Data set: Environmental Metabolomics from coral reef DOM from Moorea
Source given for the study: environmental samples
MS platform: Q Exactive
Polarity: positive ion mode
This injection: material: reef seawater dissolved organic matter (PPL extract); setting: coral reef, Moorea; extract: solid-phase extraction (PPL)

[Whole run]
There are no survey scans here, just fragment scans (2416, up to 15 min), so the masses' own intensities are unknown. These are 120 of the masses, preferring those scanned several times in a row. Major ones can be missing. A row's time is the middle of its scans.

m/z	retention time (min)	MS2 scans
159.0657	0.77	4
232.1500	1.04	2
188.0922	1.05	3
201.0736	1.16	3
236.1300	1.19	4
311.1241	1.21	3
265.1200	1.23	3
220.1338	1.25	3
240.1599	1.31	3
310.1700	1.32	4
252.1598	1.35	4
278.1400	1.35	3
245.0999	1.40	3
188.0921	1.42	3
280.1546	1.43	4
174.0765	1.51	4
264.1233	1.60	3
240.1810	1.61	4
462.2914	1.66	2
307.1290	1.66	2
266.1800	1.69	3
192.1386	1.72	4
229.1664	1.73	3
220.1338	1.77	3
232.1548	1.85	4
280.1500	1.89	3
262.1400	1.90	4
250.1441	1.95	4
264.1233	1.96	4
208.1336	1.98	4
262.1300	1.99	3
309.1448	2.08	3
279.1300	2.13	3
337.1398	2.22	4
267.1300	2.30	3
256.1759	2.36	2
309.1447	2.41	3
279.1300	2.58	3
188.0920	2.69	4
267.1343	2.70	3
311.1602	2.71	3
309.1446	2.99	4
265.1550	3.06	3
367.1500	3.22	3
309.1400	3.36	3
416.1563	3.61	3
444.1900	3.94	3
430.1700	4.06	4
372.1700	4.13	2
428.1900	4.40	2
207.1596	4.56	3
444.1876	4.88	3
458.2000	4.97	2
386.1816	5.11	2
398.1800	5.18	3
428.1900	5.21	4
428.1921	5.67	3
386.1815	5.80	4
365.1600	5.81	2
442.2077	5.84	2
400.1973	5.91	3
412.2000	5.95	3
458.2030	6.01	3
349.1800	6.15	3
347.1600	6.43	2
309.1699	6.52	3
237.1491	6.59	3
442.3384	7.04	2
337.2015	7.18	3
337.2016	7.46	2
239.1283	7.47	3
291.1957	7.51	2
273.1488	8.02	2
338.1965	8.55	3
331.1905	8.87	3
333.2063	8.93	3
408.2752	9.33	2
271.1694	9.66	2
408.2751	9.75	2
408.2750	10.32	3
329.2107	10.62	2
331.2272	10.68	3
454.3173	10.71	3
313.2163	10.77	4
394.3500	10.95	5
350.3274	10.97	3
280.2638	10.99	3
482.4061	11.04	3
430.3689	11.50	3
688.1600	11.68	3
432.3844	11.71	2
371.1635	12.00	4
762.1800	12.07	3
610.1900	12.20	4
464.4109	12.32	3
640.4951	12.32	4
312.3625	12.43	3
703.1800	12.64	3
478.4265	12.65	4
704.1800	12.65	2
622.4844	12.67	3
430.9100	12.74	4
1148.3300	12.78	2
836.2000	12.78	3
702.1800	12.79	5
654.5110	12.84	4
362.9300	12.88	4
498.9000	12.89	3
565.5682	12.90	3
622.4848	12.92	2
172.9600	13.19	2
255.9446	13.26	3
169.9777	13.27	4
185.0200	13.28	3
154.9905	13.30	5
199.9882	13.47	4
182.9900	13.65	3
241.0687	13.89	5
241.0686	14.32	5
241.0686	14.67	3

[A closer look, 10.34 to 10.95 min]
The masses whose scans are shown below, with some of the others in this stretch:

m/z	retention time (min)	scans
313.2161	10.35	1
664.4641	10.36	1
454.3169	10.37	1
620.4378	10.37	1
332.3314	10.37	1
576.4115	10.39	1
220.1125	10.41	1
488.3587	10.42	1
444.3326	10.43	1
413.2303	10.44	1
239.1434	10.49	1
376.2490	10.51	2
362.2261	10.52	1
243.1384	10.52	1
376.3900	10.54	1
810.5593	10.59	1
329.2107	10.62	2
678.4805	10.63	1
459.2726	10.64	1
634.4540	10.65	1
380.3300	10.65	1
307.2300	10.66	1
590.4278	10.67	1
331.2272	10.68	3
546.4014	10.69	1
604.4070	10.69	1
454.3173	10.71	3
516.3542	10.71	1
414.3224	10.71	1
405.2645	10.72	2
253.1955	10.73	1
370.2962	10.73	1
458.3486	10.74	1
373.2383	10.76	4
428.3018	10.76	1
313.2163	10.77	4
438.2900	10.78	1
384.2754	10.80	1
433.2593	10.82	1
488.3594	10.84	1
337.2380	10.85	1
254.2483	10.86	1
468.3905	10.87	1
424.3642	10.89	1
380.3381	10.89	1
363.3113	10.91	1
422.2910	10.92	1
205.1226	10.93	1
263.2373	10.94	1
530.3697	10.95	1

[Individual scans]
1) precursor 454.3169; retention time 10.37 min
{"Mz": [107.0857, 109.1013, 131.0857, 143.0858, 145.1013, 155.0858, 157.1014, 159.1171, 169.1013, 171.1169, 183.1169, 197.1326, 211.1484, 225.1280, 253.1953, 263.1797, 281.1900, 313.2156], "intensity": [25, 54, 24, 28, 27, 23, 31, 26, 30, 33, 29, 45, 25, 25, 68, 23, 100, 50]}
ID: Likely formula C25H40O6 ([M+NH4]+, ion C25H44NO6+). Confidence 0.95.
Ranked candidates for C25H40O6 [M+NH4]+: COC1CC2(OC)OC(OC)C3C(OC(C)=O)CC(C(C)=CCC=C(C)C)C3C2C1C, p=0.11 | none of these, p=0.89

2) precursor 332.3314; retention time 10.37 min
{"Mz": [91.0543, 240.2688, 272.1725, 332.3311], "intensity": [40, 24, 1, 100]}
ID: [M]+ of C23H42N; a weak lead is Benzyl-dimethyl-tetradecylammonium, CCCCCCCCCCCCCC[N+](C)(C)Cc1ccccc1 or something close to it. Confidence 0.64. Class: Benzene and substituted derivatives.
Ranked candidates for C23H42N [M]+: Benzyl-dimethyl-tetradecylammonium, CCCCCCCCCCCCCC[N+](C)(C)Cc1ccccc1, p=0.32 | none of these, p=0.68

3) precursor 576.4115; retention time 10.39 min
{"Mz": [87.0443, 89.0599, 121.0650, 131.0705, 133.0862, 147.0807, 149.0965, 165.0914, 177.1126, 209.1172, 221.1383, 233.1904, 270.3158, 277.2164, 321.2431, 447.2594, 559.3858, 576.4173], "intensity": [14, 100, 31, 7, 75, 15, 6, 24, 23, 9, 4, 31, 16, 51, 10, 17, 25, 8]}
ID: Losses from the precursor: NH3 to 559.3858. Tentatively Anapoe-X-114, CC(C)(C)CC(C)(C)c1ccc(OCCOCCOCCOCCOCCOCCOCCOCCO)cc1 (C30H54O9, [M+NH4]+). Confidence 0.53.
Ranked candidates for C30H54O9 [M+NH4]+: Anapoe-X-114, CC(C)(C)CC(C)(C)c1ccc(OCCOCCOCCOCCOCCOCCOCCOCCO)cc1, p=0.53 | CCCCCCCCc1ccc(OCCOCCOCCOCCOCCOCCOCCOCCO)cc1, p=0.11 | none of these, p=0.36

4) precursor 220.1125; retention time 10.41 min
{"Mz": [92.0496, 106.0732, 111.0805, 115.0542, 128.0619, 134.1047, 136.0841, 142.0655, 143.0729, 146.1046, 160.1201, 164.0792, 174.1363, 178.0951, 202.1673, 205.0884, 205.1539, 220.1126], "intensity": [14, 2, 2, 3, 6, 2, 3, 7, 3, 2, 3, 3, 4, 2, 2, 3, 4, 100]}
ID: Losses from the precursor: C6H6 to 142.0655. Tentatively N-Phenyl-2-naphthylamine, c1ccc(Nc2ccc3ccccc3c2)cc1 (C16H13N, [M+H]+).

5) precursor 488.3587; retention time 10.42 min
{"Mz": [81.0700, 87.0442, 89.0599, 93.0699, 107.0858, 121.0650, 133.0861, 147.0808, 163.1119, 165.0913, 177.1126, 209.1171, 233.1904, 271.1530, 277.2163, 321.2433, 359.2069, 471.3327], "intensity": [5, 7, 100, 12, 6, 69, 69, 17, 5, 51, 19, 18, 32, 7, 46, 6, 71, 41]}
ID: Losses from the precursor: NH3 to 471.3327. Likely CC(C)(C)CC(C)(C)c1ccc(OCCOCCOCCOCCOCCOCCO)cc1 (C26H46O7, [M+NH4]+). Confidence 0.77. Class: Benzene and substituted derivatives.
Ranked candidates for C26H46O7 [M+NH4]+: CC(C)(C)CC(C)(C)c1ccc(OCCOCCOCCOCCOCCOCCO)cc1, p=0.77 | none of these, p=0.23

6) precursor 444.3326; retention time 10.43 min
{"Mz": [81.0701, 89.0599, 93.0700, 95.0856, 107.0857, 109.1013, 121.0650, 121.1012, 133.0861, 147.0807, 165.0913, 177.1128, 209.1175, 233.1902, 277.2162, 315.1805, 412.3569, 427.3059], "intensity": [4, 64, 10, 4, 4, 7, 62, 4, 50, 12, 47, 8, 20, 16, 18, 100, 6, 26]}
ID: Losses from the precursor: NH3 to 427.3059. Likely CC(C)(C)CC(C)(C)c1ccc(OCCOCCOCCOCCOCCO)cc1 (C24H42O6, [M+NH4]+). Confidence 0.75. Class: Benzene and substituted derivatives.
Ranked candidates for C24H42O6 [M+NH4]+: CC(C)(C)CC(C)(C)c1ccc(OCCOCCOCCOCCOCCO)cc1, p=0.75 | none of these, p=0.25

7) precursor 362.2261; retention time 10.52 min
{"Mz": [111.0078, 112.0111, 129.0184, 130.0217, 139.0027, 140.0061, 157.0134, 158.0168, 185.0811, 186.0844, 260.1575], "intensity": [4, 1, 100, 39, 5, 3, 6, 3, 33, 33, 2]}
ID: Tentatively Tributyl citrate, CCCCOC(=O)CC(O)(CC(=O)OCCCC)C(=O)OCCCC (C18H32O7, [M+H]+). What was isolated is the M+1 isotope of that ion. Confidence 0.67.

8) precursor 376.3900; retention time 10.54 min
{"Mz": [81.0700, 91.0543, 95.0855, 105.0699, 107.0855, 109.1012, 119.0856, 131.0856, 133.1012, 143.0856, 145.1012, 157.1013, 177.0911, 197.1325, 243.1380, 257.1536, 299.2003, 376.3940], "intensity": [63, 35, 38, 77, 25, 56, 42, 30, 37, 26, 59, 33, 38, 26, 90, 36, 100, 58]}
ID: Fragments with one fitting formula: 145.1012 C11H13+, 119.0856 C9H11+, 109.1012 C8H13+, 105.0699 C8H9+, 81.0700 C6H9+.

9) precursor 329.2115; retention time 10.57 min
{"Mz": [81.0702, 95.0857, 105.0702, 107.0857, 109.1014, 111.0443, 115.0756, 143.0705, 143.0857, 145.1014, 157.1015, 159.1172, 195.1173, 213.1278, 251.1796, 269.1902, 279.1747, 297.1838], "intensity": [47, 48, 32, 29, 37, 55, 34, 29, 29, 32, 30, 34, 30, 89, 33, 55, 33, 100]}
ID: Losses from the precursor: C2H4O2 to 269.1902. Fragments with one fitting formula: 159.1172 C12H15+, 111.0443 C6H7O2+, 109.1014 C8H13+, 95.0857 C7H11+, 81.0702 C6H9+.

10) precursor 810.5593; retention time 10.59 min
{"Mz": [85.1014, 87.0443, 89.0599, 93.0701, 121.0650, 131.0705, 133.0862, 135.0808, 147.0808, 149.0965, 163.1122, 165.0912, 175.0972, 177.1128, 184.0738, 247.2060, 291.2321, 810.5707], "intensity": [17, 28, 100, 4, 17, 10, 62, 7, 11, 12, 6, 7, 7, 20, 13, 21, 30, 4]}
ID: [M+NH4]+ of C41H76O14; a weak lead is CCCCCCCCCc1ccc(OCCOCCOCCOCCOCCOCCOCCOCCOCCOCCOCCOCCOCCO)cc1 or something close to it. Confidence 0.52.
Ranked candidates for C41H76O14 [M+NH4]+: CCCCCCCCCc1ccc(OCCOCCOCCOCCOCCOCCOCCOCCOCCOCCOCCOCCOCCO)cc1, p=0.23 | CCCCCCC(C)(C)c1ccc(OCCOCCOCCOCCOCCOCCOCCOCCOCCOCCOCCOCCOCCO)cc1, p=0.05 | CCC(C)CCC(CC)c1ccc(OCCOCCOCCOCCOCCOCCOCCOCCOCCOCCOCCOCCOCCO)cc1, p=0.05 | CCCCCC(C)(CC)c1ccc(OCCOCCOCCOCCOCCOCCOCCOCCOCCOCCOCCOCCOCCO)cc1, p=0.03 | none of these, p=0.64

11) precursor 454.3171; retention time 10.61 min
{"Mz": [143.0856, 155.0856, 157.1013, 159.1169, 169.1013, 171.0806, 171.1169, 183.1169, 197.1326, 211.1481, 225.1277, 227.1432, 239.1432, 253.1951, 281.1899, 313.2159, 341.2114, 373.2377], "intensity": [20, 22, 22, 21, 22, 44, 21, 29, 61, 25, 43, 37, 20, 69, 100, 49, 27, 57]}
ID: Likely formula C25H40O6 ([M+NH4]+, ion C25H44NO6+). Confidence 0.96.
Ranked candidates for C25H40O6 [M+NH4]+: COC1CC2(OC)OC(OC)C3C(OC(C)=O)CC(C(C)=CCC=C(C)C)C3C2C1C, p=0.12 | none of these, p=0.88

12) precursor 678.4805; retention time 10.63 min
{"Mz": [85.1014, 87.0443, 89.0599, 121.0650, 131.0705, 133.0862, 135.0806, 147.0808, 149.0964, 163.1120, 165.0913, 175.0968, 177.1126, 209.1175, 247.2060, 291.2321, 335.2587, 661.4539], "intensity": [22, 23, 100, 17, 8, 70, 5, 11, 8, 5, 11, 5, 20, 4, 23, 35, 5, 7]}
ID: [M+NH4]+ of C35H64O11; a weak lead is CCCCCCCCCc1ccc(OCCOCCOCCOCCOCCOCCOCCOCCOCCOCCO)cc1 or something close to it. Confidence 0.52. Class: Phenol ethers.
Ranked candidates for C35H64O11 [M+NH4]+: CCCCCCCCCc1ccc(OCCOCCOCCOCCOCCOCCOCCOCCOCCOCCO)cc1, p=0.18 | CCCCCCC(C)(C)c1ccc(OCCOCCOCCOCCOCCOCCOCCOCCOCCOCCO)cc1, p=0.14 | CC(C)CC(C)CC(C)c1ccc(OCCOCCOCCOCCOCCOCCOCCOCCOCCOCCO)cc1, p=0.06 | none of these, p=0.62

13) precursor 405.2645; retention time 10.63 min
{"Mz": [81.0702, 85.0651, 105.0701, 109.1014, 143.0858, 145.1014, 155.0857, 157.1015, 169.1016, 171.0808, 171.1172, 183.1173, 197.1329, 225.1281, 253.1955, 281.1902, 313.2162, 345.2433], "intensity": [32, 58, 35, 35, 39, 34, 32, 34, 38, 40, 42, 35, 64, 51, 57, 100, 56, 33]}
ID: Losses from the precursor: C2H4O2 to 345.2433. The ion is C24H37O5+. Confidence 0.99.

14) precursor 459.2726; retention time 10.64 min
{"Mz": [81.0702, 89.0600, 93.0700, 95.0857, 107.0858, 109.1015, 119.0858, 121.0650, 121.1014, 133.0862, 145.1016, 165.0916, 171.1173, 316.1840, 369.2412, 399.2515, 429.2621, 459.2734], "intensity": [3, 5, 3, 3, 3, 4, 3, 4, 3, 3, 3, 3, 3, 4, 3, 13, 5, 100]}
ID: Appears at about the same time as scan 11, and together they fit one molecule, C25H40O6, as [M+NH4]+ there and [M+Na]+ here. The ion is then C25H40NaO6+.
Ranked candidates for C25H40O6 [M+Na]+: CC(=O)OC1CCC2(CO)C(CCC3C2CCC2(C)C(C(C)OC(C)=O)CCC32O)C1, p=0.09 | CC(=O)OC1CCC2(C)C3CCC4(C)C(C(C)OC(C)=O)CCC4C3CC(O)C2(O)C1, p=0.04 | CC(=O)OCC12CCC(O)CC1CCC1C2CCC2(C)C(C(C)OC(C)=O)CCC12O, p=0.03 | none of these, p=0.84

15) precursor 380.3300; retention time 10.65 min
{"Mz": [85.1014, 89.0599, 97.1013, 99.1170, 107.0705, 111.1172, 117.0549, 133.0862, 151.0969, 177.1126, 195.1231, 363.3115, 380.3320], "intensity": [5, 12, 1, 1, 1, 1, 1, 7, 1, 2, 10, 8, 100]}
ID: Fragments with one fitting formula: 151.0969 C6H15O4+, 133.0862 C6H13O3+, 107.0705 C4H11O3+, 89.0599 C4H9O2+, 85.1014 C6H13+. Possible markers: 133.0862 (polyethylene glycol unit), 89.0599 (polyethylene glycol unit).

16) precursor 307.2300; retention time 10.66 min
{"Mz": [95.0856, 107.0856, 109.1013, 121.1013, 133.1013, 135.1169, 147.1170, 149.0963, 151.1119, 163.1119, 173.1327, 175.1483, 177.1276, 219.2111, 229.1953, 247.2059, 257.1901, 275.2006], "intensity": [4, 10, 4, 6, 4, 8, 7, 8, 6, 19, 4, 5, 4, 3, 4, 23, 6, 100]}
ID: Fragments with one fitting formula: 107.0856 C8H11+.

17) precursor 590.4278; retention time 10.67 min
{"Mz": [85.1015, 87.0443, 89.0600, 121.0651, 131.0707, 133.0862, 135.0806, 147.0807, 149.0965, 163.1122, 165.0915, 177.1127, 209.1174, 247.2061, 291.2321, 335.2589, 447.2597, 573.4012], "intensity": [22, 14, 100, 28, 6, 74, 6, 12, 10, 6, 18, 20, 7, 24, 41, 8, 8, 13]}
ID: Losses from the precursor: NH3 to 573.4012. [M+NH4]+ of C31H56O9; a weak lead is CCCCCCCCCc1ccc(OCCOCCOCCOCCOCCOCCOCCOCCO)cc1 or something close to it. Confidence 0.52. Class: Phenol ethers.
Ranked candidates for C31H56O9 [M+NH4]+: CCCCCCCCCc1ccc(OCCOCCOCCOCCOCCOCCOCCOCCO)cc1, p=0.30 | CCCCCCC(C)(C)c1ccc(OCCOCCOCCOCCOCCOCCOCCOCCO)cc1, p=0.20 | none of these, p=0.50

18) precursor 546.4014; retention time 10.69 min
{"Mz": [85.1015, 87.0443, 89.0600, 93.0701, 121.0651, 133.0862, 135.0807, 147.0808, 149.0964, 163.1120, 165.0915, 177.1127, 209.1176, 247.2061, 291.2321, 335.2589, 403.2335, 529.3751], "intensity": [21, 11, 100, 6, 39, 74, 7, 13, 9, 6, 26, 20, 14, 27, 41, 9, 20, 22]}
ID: Losses from the precursor: NH3 to 529.3751. [M+NH4]+ of C29H52O8; a weak lead is CCCCCCCCCc1ccc(OCCOCCOCCOCCOCCOCCOCCO)cc1 or something close to it. Confidence 0.52. Class: Benzene and substituted derivatives.
Ranked candidates for C29H52O8 [M+NH4]+: CCCCCCCCCc1ccc(OCCOCCOCCOCCOCCOCCOCCO)cc1, p=0.22 | CCCCCCC(C)(C)c1ccc(OCCOCCOCCOCCOCCOCCOCCO)cc1, p=0.18 | none of these, p=0.60

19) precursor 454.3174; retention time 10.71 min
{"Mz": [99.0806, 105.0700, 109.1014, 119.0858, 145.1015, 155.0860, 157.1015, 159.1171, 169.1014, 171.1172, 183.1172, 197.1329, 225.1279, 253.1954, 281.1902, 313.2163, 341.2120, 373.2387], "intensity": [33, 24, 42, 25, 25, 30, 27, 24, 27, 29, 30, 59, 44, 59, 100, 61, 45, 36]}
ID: Likely formula C25H40O6 ([M+NH4]+, ion C25H44NO6+). Confidence 0.98.
Ranked candidates for C25H40O6 [M+NH4]+: COC1CC2(OC)OC(OC)C3C(OC(C)=O)CC(C(C)=CCC=C(C)C)C3C2C1C, p=0.12 | none of these, p=0.88

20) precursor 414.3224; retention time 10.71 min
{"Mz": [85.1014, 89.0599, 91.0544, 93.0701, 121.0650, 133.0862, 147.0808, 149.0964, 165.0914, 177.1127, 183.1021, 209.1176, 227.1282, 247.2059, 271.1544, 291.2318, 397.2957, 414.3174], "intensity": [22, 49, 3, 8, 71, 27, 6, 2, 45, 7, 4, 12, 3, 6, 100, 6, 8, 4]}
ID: Likely formula C23H40O5 ([M+NH4]+, ion C23H44NO5+). Confidence 1.00.

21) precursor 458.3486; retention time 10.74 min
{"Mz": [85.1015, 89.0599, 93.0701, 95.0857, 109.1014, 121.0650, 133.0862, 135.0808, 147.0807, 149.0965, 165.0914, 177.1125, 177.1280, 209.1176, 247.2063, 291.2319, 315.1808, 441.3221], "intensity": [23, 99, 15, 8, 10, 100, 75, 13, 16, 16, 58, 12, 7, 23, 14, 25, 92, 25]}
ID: Losses from the precursor: NH3 to 441.3221. Likely formula C25H44O6 ([M+NH4]+, ion C25H48NO6+). Confidence 0.99. Class: Benzene and substituted derivatives.
Ranked candidates for C25H44O6 [M+NH4]+: CCCCCCC(C)(C)c1ccc(OCCOCCOCCOCCOCCO)cc1, p=0.28 | CCCCCCCCCc1ccc(OCCOCCOCCOCCOCCO)cc1, p=0.14 | none of these, p=0.58

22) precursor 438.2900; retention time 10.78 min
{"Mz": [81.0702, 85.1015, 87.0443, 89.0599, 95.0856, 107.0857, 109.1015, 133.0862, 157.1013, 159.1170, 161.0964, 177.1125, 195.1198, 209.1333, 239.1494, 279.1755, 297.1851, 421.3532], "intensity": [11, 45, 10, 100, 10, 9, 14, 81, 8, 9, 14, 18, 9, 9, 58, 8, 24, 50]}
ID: Fragments with one fitting formula: 133.0862 C6H13O3+, 109.1015 C8H13+, 89.0599 C4H9O2+, 85.1015 C6H13+, 81.0702 C6H9+. Possible markers: 133.0862 (polyethylene glycol unit), 89.0599 (polyethylene glycol unit).

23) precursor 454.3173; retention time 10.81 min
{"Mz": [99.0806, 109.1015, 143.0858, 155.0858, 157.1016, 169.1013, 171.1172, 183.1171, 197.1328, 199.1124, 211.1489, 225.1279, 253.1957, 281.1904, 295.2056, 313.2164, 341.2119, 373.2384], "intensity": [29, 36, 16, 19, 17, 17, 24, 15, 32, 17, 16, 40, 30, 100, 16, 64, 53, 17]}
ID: Likely formula C25H40O6 ([M+NH4]+, ion C25H44NO6+). Confidence 0.98.
Ranked candidates for C25H40O6 [M+NH4]+: COC1CC2(OC)OC(OC)C3C(OC(C)=O)CC(C(C)=CCC=C(C)C)C3C2C1C, p=0.12 | none of these, p=0.88

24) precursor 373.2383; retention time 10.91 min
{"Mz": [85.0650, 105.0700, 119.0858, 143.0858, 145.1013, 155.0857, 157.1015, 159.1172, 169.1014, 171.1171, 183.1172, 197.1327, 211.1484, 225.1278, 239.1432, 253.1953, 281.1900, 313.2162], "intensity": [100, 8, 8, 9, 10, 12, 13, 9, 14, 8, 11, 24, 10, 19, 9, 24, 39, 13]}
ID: The ion is C23H33O4+. Confidence 1.00.

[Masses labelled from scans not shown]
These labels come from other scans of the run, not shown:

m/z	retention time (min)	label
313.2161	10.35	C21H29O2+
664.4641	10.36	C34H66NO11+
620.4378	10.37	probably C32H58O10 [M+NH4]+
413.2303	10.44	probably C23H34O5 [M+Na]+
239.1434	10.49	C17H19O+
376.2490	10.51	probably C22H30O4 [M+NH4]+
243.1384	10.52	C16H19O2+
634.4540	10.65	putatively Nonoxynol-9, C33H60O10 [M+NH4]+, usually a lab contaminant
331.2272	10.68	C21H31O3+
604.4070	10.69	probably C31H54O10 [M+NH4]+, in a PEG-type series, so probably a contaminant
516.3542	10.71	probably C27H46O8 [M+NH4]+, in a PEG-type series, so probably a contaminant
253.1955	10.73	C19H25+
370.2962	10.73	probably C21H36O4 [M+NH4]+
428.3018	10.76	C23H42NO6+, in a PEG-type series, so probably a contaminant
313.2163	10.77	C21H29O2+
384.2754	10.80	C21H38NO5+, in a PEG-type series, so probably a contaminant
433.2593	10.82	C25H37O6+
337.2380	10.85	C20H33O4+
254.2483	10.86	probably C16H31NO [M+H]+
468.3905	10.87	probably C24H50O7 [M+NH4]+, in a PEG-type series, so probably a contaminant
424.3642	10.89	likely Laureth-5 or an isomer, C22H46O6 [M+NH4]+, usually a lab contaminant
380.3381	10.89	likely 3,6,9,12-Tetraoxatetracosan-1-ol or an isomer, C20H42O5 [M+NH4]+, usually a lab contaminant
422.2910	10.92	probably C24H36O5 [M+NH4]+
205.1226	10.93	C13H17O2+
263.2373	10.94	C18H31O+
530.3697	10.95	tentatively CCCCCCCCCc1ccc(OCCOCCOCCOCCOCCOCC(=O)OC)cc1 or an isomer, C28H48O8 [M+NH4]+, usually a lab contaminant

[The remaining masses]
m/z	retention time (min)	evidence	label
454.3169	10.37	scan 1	probably C25H40O6 [M+NH4]+
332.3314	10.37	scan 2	tentatively Benzyl-dimethyl-tetradecylammonium or an isomer, C23H42N [M]+, usually a lab contaminant
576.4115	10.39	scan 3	tentatively Anapoe-X-114, C30H54O9 [M+NH4]+, usually a lab contaminant
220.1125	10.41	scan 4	tentatively N-Phenyl-2-naphthylamine, C16H13N [M+H]+, usually a lab contaminant
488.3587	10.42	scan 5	likely CC(C)(C)CC(C)(C)c1ccc(OCCOCCOCCOCCOCCOCCO)cc1, C26H46O7 [M+NH4]+, usually a lab contaminant
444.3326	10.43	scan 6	likely CC(C)(C)CC(C)(C)c1ccc(OCCOCCOCCOCCOCCO)cc1, C24H42O6 [M+NH4]+, usually a lab contaminant
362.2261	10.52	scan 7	perhaps an isotope peak of C18H33O7+
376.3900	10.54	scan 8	unknown
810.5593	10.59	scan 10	tentatively CCCCCCCCCc1ccc(OCCOCCOCCOCCOCCOCCOCCOCCOCCOCCOCCOCCOCCO)cc1 or an isomer, C41H76O14 [M+NH4]+, usually a lab contaminant
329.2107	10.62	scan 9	unknown
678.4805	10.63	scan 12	tentatively CCCCCCCCCc1ccc(OCCOCCOCCOCCOCCOCCOCCOCCOCCOCCO)cc1 or an isomer, C35H64O11 [M+NH4]+, usually a lab contaminant
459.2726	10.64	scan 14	tentatively C25H40NaO6+
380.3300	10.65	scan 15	unknown
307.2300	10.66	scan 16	unknown
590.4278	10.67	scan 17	tentatively CCCCCCCCCc1ccc(OCCOCCOCCOCCOCCOCCOCCOCCO)cc1 or an isomer, C31H56O9 [M+NH4]+, usually a lab contaminant
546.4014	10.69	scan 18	tentatively CCCCCCCCCc1ccc(OCCOCCOCCOCCOCCOCCOCCO)cc1 or an isomer, C29H52O8 [M+NH4]+, usually a lab contaminant
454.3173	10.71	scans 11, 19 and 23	probably C25H40O6 [M+NH4]+
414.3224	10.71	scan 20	probably C23H40O5 [M+NH4]+
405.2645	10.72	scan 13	C24H37O5+
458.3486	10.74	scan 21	probably C25H44O6 [M+NH4]+
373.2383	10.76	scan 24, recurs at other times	C23H33O4+ (perhaps background, or a peak's tail)
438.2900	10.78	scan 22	unknown
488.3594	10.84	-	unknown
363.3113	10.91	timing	probably [M+H]+ of the molecule that gives 380.3381 (likely 3,6,9,12-Tetraoxatetracosan-1-ol or an isomer), usually a lab contaminant

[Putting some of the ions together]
- At 10.89 min, 2 masses probably come from one molecule, likely 3,6,9,12-Tetraoxatetracosan-1-ol or an isomer (C20H42O5), usually a lab contaminant: 380.3381 [M+NH4]+ and 363.3113 [M+H]+.